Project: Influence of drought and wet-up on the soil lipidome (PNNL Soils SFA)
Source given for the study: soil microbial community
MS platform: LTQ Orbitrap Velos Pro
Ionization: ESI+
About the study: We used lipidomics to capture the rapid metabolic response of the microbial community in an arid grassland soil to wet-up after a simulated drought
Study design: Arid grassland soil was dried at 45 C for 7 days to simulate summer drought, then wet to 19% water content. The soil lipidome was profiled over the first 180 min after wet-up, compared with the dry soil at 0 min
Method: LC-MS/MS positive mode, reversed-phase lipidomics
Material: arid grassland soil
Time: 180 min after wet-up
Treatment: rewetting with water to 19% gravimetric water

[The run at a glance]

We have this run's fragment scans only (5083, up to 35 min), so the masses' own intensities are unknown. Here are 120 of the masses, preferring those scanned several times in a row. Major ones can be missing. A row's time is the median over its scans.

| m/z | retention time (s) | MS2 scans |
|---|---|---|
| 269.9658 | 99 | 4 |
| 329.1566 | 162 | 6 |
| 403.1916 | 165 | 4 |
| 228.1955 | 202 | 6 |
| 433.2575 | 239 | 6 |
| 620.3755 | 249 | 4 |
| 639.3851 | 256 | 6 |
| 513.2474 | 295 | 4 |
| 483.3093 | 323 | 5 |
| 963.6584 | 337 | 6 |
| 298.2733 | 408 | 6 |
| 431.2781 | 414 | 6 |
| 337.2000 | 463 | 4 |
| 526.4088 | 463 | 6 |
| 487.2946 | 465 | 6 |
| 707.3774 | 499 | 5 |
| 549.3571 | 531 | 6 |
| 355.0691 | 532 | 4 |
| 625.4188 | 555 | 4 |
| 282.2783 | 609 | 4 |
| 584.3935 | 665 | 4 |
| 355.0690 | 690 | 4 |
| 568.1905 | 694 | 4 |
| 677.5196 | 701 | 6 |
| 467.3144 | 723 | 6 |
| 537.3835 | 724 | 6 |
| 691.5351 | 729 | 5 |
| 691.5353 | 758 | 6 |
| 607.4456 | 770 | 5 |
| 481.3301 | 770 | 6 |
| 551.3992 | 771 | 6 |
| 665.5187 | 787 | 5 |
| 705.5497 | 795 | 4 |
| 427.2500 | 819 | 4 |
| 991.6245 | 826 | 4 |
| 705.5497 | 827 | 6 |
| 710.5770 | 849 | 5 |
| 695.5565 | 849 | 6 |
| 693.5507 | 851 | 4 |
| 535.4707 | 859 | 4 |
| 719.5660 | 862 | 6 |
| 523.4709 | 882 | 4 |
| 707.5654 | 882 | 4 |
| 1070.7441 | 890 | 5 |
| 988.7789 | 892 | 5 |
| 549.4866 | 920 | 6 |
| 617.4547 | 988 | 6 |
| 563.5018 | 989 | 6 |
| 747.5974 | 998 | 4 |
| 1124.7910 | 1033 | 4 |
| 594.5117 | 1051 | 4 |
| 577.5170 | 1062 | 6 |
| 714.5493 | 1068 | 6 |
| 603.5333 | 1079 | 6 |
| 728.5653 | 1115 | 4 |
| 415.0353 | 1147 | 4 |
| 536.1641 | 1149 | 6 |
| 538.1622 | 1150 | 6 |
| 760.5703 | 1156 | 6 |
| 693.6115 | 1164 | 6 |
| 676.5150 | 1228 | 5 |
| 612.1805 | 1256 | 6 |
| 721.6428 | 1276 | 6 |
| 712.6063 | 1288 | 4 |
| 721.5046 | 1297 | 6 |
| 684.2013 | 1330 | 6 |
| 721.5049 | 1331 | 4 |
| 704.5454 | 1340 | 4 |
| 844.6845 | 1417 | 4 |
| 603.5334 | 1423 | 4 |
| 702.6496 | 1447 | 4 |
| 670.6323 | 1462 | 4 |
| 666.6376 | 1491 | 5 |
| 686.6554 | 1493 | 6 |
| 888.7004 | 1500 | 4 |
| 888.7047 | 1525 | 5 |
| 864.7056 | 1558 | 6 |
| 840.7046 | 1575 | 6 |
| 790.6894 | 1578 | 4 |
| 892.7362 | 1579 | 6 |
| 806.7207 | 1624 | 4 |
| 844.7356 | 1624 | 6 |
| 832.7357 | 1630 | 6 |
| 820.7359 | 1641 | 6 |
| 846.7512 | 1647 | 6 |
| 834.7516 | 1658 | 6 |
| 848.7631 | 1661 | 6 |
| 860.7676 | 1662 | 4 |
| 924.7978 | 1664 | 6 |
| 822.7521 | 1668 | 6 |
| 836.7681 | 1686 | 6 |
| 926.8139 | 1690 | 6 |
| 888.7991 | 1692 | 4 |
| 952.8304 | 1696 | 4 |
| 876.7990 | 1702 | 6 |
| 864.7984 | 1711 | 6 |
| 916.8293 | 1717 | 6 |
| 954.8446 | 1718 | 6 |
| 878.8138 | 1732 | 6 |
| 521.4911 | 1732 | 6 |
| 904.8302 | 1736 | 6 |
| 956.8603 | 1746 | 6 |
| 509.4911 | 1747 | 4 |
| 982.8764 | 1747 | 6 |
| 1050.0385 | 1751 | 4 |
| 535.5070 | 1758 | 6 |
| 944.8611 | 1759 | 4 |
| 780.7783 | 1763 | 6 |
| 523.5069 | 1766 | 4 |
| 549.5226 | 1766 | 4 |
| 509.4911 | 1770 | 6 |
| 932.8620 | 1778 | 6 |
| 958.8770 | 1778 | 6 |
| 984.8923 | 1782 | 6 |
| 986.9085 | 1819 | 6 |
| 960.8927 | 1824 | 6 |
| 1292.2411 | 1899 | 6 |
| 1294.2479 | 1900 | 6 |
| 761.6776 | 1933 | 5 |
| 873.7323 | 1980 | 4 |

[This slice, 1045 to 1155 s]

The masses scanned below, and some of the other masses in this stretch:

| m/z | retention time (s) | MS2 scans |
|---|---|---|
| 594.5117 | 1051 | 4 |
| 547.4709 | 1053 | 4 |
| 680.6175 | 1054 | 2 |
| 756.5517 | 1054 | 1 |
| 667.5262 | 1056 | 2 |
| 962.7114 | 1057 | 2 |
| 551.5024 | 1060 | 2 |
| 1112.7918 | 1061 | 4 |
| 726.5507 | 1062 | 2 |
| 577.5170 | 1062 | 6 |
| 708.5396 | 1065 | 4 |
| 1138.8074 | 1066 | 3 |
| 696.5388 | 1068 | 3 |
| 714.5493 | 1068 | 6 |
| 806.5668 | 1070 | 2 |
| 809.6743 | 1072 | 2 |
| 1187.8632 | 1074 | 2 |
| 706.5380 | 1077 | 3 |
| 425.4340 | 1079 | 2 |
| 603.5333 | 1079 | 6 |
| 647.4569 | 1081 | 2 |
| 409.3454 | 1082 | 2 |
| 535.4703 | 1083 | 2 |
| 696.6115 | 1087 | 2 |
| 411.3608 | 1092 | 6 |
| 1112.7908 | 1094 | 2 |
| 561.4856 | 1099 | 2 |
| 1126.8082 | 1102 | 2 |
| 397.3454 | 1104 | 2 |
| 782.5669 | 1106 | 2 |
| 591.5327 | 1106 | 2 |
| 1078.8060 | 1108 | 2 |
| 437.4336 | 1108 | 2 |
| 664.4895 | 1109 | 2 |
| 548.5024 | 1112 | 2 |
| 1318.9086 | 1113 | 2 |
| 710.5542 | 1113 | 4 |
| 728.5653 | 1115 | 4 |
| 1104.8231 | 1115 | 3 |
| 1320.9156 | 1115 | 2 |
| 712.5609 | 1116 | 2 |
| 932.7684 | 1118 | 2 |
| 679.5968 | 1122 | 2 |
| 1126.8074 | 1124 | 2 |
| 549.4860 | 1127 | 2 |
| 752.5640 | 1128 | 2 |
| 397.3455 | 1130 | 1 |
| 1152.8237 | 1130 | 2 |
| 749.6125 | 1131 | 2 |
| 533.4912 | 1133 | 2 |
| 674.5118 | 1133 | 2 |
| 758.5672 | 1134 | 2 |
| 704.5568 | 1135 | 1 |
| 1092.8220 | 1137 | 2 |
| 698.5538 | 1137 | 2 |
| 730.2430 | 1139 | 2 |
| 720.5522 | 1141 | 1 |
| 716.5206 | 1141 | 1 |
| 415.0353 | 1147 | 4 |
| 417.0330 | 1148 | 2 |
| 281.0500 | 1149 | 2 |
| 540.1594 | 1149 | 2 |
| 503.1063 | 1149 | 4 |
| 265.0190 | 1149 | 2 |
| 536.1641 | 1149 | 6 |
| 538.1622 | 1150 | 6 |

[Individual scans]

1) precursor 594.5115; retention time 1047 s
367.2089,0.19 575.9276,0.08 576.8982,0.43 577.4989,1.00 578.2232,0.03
Likely inorganic or metal-containing ion. (p = 0.65)

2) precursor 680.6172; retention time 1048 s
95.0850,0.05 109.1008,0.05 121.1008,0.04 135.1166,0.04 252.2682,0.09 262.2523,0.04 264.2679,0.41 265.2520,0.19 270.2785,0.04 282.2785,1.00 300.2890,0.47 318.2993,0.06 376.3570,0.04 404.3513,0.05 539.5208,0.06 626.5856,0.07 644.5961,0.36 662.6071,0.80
Likely the lipid Cer 42:2;O4 (C42H81NO5, [M+H]+). (p = 0.78).
Peak assignments:
  m/z 95.0850 C7H11+
  m/z 109.1008 C8H13+
  m/z 121.1008 C9H13+
  m/z 135.1166 C10H15+
  m/z 252.2682 C17H34N+
  m/z 264.2679 C18H34N+
  m/z 265.2520 C18H33O+
  m/z 282.2785 C18H36NO+
  m/z 300.2890 C18H38NO2+
  m/z 318.2993 C18H40NO3+
  m/z 626.5856 C42H76NO2+ loss of 3 H2O
  m/z 644.5961 C42H78NO3+ loss of 2 H2O
  m/z 662.6071 C42H80NO4+ loss of H2O

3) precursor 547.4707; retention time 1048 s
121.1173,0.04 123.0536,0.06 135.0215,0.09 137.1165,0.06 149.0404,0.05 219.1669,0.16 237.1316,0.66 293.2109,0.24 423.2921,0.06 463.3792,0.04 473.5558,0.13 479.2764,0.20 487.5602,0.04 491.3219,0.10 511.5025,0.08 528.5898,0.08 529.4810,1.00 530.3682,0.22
Ion formula C35H63O4+; adduct and structure open. A better scan would help confirm this. Much of the strong signal is not assigned to this ion.

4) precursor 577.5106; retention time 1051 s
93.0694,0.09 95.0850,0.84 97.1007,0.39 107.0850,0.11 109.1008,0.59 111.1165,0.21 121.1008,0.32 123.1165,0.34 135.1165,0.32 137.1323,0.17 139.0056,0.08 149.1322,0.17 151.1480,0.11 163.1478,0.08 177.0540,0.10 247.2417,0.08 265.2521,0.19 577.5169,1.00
Fragments with one fitting formula: 163.1478 C12H19+, 151.1480 C11H19+, 149.1322 C11H17+, 137.1323 C10H17+, 135.1165 C10H15+, 123.1165 C9H15+, 121.1008 C9H13+, 111.1165 C8H15+, 109.1008 C8H13+, 107.0850 C8H11+, 97.1007 C7H13+, 95.0850 C7H11+, 93.0694 C7H9+. Formula candidates: C32H69N2O6+, score 0.11.

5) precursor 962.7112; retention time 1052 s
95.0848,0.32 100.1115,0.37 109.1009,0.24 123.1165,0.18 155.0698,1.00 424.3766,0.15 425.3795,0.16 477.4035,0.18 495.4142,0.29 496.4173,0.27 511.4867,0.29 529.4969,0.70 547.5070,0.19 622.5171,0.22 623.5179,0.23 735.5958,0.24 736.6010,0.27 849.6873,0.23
Fragments with one fitting formula: 123.1165 C9H15+, 109.1009 C8H13+, 100.1115 C6H14N+, 95.0848 C7H11+.

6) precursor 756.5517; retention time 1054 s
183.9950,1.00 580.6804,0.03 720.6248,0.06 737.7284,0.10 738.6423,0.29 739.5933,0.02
Likely formula C42H78NO8P ([M+H]+, ion C42H79NO8P+). (p = 0.84) Likely class: Glycerophospholipids.

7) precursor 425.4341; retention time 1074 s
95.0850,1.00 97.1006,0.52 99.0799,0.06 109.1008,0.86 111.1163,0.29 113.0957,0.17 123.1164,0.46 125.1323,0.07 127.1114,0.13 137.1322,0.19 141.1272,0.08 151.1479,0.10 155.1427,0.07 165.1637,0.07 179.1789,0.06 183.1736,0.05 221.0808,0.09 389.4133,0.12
Likely formula C28H56O2 ([M+H]+, ion C28H57O2+). (p = 0.99). Likely class: Fatty Acyls.
Peak assignments:
  m/z 95.0850 C7H11+
  m/z 97.1006 C7H13+
  m/z 99.0799 C6H11O+
  m/z 109.1008 C8H13+
  m/z 111.1163 C8H15+
  m/z 113.0957 C7H13O+
  m/z 123.1164 C9H15+
  m/z 125.1323 C9H17+
  m/z 127.1114 C8H15O+
  m/z 137.1322 C10H17+
  m/z 141.1272 C9H17O+
  m/z 151.1479 C11H19+
  m/z 155.1427 C10H19O+
  m/z 165.1637 C12H21+
  m/z 179.1789 C13H23+
  m/z 183.1736 C12H23O+
  m/z 389.4133 C28H53+ loss of 2 H2O

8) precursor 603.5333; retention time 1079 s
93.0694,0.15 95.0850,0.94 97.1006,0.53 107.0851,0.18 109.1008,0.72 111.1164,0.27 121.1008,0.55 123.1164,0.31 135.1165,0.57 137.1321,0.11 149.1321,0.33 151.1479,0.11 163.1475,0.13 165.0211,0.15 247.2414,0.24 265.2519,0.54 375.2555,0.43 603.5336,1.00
Likely formula C39H72O5 ([M+H-H2O]+, ion C39H71O4+). (p = 0.96). Likely class: Glycerolipids.
Peak assignments:
  m/z 93.0694 C7H9+
  m/z 95.0850 C7H11+
  m/z 97.1006 C7H13+
  m/z 107.0851 C8H11+
  m/z 109.1008 C8H13+
  m/z 111.1164 C8H15+
  m/z 121.1008 C9H13+
  m/z 123.1164 C9H15+
  m/z 135.1165 C10H15+
  m/z 137.1321 C10H17+
  m/z 149.1321 C11H17+
  m/z 151.1479 C11H19+
  m/z 163.1475 C12H19+
  m/z 247.2414 C18H31+
  m/z 265.2519 C18H33O+
  m/z 603.5336 C39H71O4+ precursor

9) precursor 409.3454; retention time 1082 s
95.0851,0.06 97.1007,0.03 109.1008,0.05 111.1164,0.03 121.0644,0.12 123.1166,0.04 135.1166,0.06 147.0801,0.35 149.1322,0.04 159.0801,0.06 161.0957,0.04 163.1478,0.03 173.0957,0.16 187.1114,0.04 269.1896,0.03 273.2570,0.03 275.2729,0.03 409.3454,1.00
Ion formula C29H45O+; adduct and structure open. (p = 0.99). Likely class: Steroids and steroid derivatives.
Peak assignments:
  m/z 95.0851 C7H11+
  m/z 97.1007 C7H13+
  m/z 109.1008 C8H13+
  m/z 111.1164 C8H15+
  m/z 121.0644 C8H9O+
  m/z 123.1166 C9H15+
  m/z 135.1166 C10H15+
  m/z 147.0801 C10H11O+
  m/z 149.1322 C11H17+
  m/z 159.0801 C11H11O+
  m/z 161.0957 C11H13O+
  m/z 163.1478 C12H19+
  m/z 173.0957 C12H13O+
  m/z 187.1114 C13H15O+
  m/z 269.1896 C19H25O+
  m/z 273.2570 C20H33+
  m/z 275.2729 C20H35+
  m/z 409.3454 C29H45O+ precursor

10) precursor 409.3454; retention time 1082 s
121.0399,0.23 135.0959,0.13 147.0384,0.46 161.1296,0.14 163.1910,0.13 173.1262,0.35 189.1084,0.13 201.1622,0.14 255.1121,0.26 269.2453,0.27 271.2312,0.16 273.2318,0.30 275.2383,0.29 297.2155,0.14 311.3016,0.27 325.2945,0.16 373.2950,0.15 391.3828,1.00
Ion formula C29H45O+; adduct and structure open. A better scan would help confirm this. Much of the strong signal is not assigned to this ion.

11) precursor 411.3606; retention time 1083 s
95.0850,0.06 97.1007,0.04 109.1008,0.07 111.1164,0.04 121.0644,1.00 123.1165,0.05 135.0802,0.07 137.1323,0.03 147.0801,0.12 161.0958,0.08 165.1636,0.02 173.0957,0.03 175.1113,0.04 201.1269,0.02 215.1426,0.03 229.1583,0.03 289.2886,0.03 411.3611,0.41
Ion formula C29H47O+; adduct and structure open. (p = 1.00).
Peak assignments:
  m/z 95.0850 C7H11+
  m/z 109.1008 C8H13+
  m/z 121.0644 C8H9O+
  m/z 123.1165 C9H15+
  m/z 135.0802 C9H11O+
  m/z 147.0801 C10H11O+
  m/z 161.0958 C11H13O+
  m/z 411.3611 C29H47O+ precursor

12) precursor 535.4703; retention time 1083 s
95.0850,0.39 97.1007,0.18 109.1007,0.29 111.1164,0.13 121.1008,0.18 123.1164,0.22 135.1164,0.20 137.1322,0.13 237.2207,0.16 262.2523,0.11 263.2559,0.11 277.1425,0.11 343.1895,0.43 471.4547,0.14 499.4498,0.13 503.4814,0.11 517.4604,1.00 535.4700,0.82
Ion formula C34H63O4+; adduct and structure open. (p = 0.98). Likely class: Fatty Acyls.
Peak assignments:
  m/z 95.0850 C7H11+
  m/z 97.1007 C7H13+
  m/z 109.1007 C8H13+
  m/z 111.1164 C8H15+
  m/z 121.1008 C9H13+
  m/z 123.1164 C9H15+
  m/z 135.1164 C10H15+
  m/z 137.1322 C10H17+
  m/z 237.2207 C16H29O+
  m/z 471.4547 C33H59O+ loss of CH2O2 + H2O
  m/z 499.4498 C34H59O2+ loss of 2 H2O
  m/z 517.4604 C34H61O3+ loss of H2O
  m/z 535.4700 C34H63O4+ precursor

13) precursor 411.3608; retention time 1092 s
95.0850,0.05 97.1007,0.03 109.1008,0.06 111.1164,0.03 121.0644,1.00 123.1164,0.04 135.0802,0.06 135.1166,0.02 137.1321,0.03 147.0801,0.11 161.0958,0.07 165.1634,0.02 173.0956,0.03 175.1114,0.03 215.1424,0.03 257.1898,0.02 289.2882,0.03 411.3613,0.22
Ion formula C29H47O+; adduct and structure open. (p = 1.00).
Peak assignments:
  m/z 95.0850 C7H11+
  m/z 109.1008 C8H13+
  m/z 121.0644 C8H9O+
  m/z 123.1164 C9H15+
  m/z 135.0802 C9H11O+
  m/z 147.0801 C10H11O+
  m/z 161.0958 C11H13O+
  m/z 411.3613 C29H47O+ precursor

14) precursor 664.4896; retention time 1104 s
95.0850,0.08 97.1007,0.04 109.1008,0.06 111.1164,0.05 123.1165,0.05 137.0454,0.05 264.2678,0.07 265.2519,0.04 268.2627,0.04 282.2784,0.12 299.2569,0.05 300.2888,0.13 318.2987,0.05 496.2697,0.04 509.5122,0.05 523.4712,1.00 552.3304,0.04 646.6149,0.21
Lipid: PE 30:0 (C35H70NO8P, [M+H]+).
Peak assignments:
  m/z 95.0850 C7H11+
  m/z 109.1008 C8H13+
  m/z 111.1164 C8H15+
  m/z 123.1165 C9H15+
  m/z 264.2678 C18H34N+
  m/z 282.2784 C18H36NO+
  m/z 299.2569 C18H35O3+
  m/z 300.2888 C18H38NO2+
  m/z 318.2987 C18H40NO3+
  m/z 523.4712 C33H63O4+

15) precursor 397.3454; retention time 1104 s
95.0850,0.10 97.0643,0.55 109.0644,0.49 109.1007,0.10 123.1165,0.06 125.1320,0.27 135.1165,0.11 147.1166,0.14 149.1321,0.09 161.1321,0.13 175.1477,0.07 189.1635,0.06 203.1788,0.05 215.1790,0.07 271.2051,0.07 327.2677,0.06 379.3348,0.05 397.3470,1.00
Ion formula C28H45O+; adduct and structure open. (p = 1.00). Likely class: Steroids and steroid derivatives.
Peak assignments:
  m/z 95.0850 C7H11+
  m/z 97.0643 C6H9O+
  m/z 109.0644 C7H9O+
  m/z 109.1007 C8H13+
  m/z 123.1165 C9H15+
  m/z 125.1320 C9H17+
  m/z 135.1165 C10H15+
  m/z 147.1166 C11H15+
  m/z 149.1321 C11H17+
  m/z 161.1321 C12H17+
  m/z 175.1477 C13H19+
  m/z 189.1635 C14H21+
  m/z 203.1788 C15H23+
  m/z 215.1790 C16H23+
  m/z 271.2051 C19H27O+
  m/z 327.2677 C23H35O+ loss of C5H10
  m/z 379.3348 C28H43+ loss of H2O
  m/z 397.3470 C28H45O+ precursor

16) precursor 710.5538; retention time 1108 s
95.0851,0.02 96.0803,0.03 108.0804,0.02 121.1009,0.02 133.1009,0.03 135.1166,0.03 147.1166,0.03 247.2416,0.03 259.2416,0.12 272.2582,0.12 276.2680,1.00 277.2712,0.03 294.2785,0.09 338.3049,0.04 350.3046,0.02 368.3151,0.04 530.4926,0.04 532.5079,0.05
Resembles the [M+H]+ spectrum of HexCer 34:3;O2 (m/z 696.5409); the precursor differs by +CH2. (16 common, 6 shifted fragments) So [M+H]+ of C41H75NO8. Suggests one more CH2 (methylated form or homolog). Treat the relationship as a lead only.
Peak assignments:
  m/z 108.0804 C7H10N+
  m/z 121.1009 C9H13+
  m/z 133.1009 C10H13+
  m/z 135.1166 C10H15+
  m/z 147.1166 C11H15+
  m/z 247.2416 C18H31+
  m/z 259.2416 C19H31+
  m/z 272.2582 C16H34NO2+
  m/z 276.2680 C19H34N+
  m/z 294.2785 C19H36NO+
  m/z 338.3049 C21H40NO2+
  m/z 350.3046 C22H40NO2+
  m/z 368.3151 C22H42NO3+
  m/z 530.4926 C35H64NO2+
  m/z 532.5079 C35H66NO2+

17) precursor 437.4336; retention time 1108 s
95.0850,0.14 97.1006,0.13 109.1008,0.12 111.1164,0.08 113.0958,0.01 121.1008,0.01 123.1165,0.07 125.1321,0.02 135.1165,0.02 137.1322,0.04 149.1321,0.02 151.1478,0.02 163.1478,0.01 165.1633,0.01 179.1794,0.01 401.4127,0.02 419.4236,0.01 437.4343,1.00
Ion formula C29H57O2+; adduct and structure open. (p = 0.96).
Peak assignments:
  m/z 95.0850 C7H11+
  m/z 97.1006 C7H13+
  m/z 109.1008 C8H13+
  m/z 111.1164 C8H15+
  m/z 113.0958 C7H13O+
  m/z 121.1008 C9H13+
  m/z 123.1165 C9H15+
  m/z 125.1321 C9H17+
  m/z 135.1165 C10H15+
  m/z 137.1322 C10H17+
  m/z 149.1321 C11H17+
  m/z 151.1478 C11H19+
  m/z 163.1478 C12H19+
  m/z 165.1633 C12H21+
  m/z 179.1794 C13H23+
  m/z 401.4127 C29H53+ loss of 2 H2O
  m/z 419.4236 C29H55O+ loss of H2O
  m/z 437.4343 C29H57O2+ precursor

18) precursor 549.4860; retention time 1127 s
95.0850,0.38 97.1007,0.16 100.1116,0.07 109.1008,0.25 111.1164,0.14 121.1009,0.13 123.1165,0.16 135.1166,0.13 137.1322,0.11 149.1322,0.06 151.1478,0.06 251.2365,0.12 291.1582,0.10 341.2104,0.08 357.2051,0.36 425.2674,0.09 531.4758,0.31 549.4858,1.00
Ion formula C35H65O4+; adduct and structure open. (p = 0.99). Likely class: Fatty Acyls.
Peak assignments:
  m/z 95.0850 C7H11+
  m/z 97.1007 C7H13+
  m/z 109.1008 C8H13+
  m/z 111.1164 C8H15+
  m/z 121.1009 C9H13+
  m/z 123.1165 C9H15+
  m/z 135.1166 C10H15+
  m/z 137.1322 C10H17+
  m/z 149.1322 C11H17+
  m/z 151.1478 C11H19+
  m/z 251.2365 C17H31O+
  m/z 531.4758 C35H63O3+ loss of H2O
  m/z 549.4858 C35H65O4+ precursor

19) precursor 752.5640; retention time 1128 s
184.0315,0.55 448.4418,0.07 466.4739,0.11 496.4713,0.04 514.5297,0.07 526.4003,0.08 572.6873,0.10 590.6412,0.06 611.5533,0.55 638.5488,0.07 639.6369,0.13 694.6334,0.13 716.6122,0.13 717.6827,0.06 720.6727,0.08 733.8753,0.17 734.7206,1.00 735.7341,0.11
Tentative composition C43H78NO9+. This ion alone may not settle the call.

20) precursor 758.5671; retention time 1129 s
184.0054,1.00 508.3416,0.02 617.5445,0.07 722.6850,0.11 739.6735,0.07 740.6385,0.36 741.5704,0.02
Ion formula C42H81NO8P+; adduct and structure open. A better scan would help confirm this.

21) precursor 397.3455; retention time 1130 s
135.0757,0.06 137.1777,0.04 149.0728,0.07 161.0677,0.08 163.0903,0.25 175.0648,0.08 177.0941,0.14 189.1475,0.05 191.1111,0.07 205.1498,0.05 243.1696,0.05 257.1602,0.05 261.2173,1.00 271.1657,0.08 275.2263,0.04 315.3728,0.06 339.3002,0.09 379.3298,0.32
Tentative composition C28H45O+. Much of the strong signal is not assigned to this ion.

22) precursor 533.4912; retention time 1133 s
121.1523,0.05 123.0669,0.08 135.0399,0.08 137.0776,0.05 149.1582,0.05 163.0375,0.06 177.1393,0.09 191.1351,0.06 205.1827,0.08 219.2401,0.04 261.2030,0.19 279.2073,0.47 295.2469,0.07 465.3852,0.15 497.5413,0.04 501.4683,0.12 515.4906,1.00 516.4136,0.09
Tentative composition C35H65O3+. A better scan would help confirm this. Much of the strong signal is not assigned to this ion.

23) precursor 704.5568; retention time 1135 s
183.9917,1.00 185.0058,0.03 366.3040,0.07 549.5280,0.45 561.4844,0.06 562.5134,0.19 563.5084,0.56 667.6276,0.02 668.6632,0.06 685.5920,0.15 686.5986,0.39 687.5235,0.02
Ion formula C39H79NO7P+; adduct and structure open. A better scan would help confirm this.

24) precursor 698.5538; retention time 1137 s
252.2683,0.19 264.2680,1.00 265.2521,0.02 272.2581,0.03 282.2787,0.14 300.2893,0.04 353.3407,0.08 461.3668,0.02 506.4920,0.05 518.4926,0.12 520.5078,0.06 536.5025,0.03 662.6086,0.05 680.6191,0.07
HexCer 18:1;O2/16:1, C40H75NO8, [M+H]+; hexosylceramide by its class-specific fragments.
Peak assignments:
  m/z 252.2683 C17H34N+
  m/z 264.2680 C18H34N+
  m/z 282.2787 C18H36NO+
  m/z 353.3407 C23H45O2+
  m/z 506.4920 C33H64NO2+
  m/z 518.4926 C34H64NO2+
  m/z 520.5078 C34H66NO2+

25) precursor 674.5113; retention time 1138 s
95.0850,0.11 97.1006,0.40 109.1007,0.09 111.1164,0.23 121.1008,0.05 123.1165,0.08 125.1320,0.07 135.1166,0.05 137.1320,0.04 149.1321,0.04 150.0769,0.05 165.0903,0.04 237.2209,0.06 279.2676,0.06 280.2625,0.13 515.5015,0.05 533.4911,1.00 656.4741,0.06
Likely formula C37H72NO7P ([M+H]+, ion C37H73NO7P+). (p = 0.80). Likely class: Glycerophospholipids.
Peak assignments:
  m/z 95.0850 C7H11+
  m/z 97.1006 C7H13+
  m/z 109.1007 C8H13+
  m/z 111.1164 C8H15+
  m/z 121.1008 C9H13+
  m/z 123.1165 C9H15+
  m/z 125.1320 C9H17+
  m/z 135.1166 C10H15+
  m/z 165.0903 C10H13O2+
  m/z 237.2209 C16H29O+
  m/z 279.2676 C19H35O+
  m/z 280.2625 C18H34NO+
  m/z 515.5015 C32H67O4+
  m/z 533.4911 C35H65O3+

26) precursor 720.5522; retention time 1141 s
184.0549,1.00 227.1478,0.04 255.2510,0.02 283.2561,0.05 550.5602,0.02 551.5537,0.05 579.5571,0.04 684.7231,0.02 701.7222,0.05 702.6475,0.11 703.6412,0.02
Tentative composition C39H79NO8P+. A better scan would help confirm this. Much of the strong signal is not assigned to this ion.

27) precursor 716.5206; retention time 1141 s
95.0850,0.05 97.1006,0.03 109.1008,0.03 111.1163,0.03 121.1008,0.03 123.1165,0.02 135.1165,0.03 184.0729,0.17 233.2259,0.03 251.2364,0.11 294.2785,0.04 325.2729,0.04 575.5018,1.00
Ion formula C39H75NO8P+; adduct and structure open. (p = 1.00). Likely class: Glycerophospholipids.
Peak assignments:
  m/z 95.0850 C7H11+
  m/z 184.0729 C5H15NO4P+
  m/z 251.2364 C17H31O+
  m/z 325.2729 C20H37O3+
  m/z 575.5018 C37H67O4+

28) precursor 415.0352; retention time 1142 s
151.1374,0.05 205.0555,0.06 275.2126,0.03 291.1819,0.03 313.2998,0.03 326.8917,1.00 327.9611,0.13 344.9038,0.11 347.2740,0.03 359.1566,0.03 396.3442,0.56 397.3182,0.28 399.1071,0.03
Likely inorganic or metal-containing ion. A better scan would help confirm this. (p = 0.78)

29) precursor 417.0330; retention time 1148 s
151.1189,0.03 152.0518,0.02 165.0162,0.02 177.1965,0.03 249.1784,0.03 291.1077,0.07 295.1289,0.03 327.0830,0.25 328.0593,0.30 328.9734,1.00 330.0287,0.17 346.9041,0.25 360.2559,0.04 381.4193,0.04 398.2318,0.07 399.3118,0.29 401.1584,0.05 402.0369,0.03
Likely inorganic or metal-containing ion. A better scan would help confirm this. (p = 0.78)

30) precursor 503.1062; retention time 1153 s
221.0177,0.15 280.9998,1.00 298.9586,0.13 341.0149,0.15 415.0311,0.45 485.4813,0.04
Likely siloxane background ion. A better scan would help confirm this. (p = 0.93)

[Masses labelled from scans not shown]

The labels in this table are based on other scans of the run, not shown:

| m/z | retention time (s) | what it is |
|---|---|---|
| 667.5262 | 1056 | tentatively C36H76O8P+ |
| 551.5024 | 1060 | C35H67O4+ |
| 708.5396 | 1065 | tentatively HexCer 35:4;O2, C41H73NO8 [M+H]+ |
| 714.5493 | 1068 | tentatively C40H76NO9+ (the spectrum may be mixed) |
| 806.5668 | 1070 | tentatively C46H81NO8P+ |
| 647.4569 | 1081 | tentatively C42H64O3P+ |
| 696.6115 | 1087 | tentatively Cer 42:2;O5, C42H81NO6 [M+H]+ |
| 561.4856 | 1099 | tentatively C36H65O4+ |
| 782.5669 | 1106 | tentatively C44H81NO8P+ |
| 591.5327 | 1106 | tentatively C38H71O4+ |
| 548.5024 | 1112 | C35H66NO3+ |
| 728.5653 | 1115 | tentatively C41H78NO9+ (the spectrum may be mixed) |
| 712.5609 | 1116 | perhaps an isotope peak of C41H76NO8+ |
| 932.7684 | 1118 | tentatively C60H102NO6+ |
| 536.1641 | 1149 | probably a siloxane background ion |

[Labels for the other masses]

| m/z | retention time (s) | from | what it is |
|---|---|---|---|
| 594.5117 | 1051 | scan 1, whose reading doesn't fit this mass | unknown |
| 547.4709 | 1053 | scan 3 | probably C35H63O4+ (the spectrum may be mixed) |
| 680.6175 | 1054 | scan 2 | likely Cer 42:2;O4, C42H81NO5 [M+H]+ |
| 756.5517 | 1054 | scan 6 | probably C42H78NO8P [M+H]+ |
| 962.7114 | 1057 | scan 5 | unknown |
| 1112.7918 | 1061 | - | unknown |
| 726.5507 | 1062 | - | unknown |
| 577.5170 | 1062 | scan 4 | unknown |
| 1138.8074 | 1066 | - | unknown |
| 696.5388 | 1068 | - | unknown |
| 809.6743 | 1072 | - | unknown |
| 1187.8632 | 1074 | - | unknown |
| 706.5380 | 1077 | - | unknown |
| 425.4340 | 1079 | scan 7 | probably C28H56O2 [M+H]+ |
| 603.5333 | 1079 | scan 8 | probably C39H72O5 [M+H-H2O]+ |
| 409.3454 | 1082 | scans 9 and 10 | C29H45O+ |
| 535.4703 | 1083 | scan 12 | C34H63O4+ |
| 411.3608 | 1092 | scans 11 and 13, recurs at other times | C29H47O+ (perhaps background, or a peak's tail) |
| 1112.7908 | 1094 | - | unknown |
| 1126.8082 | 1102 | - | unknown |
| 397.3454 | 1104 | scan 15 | C28H45O+ |
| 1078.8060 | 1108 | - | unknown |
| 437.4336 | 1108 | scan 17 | C29H57O2+ |
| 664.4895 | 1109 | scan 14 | PE 30:0, C35H70NO8P [M+H]+ |
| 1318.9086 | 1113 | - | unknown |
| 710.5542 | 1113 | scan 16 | probably C41H75NO8 [M+H]+ |
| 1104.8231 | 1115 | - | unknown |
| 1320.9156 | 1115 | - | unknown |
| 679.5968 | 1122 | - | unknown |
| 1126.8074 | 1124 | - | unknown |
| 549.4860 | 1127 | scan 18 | C35H65O4+ |
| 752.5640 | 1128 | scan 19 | tentatively C43H78NO9+ |
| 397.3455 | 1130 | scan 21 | tentatively C28H45O+ (the spectrum may be mixed) |
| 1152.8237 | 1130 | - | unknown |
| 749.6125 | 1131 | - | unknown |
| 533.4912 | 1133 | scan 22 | tentatively C35H65O3+ (the spectrum may be mixed) |
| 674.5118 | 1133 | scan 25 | probably C37H72NO7P [M+H]+ |
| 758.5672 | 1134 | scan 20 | probably C42H81NO8P+ |
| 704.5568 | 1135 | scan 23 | probably C39H79NO7P+ |
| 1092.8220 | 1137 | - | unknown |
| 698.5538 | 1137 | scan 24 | HexCer 18:1;O2/16:1, C40H75NO8 [M+H]+ |
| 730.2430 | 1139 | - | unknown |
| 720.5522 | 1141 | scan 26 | tentatively C39H79NO8P+ (the spectrum may be mixed) |
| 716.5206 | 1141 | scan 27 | C39H75NO8P+ |
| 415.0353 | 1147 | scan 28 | probably an inorganic or metal-containing ion |
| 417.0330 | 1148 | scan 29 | probably an inorganic or metal-containing ion |
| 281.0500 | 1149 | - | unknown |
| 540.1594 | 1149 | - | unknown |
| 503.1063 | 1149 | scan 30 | probably a siloxane background ion |
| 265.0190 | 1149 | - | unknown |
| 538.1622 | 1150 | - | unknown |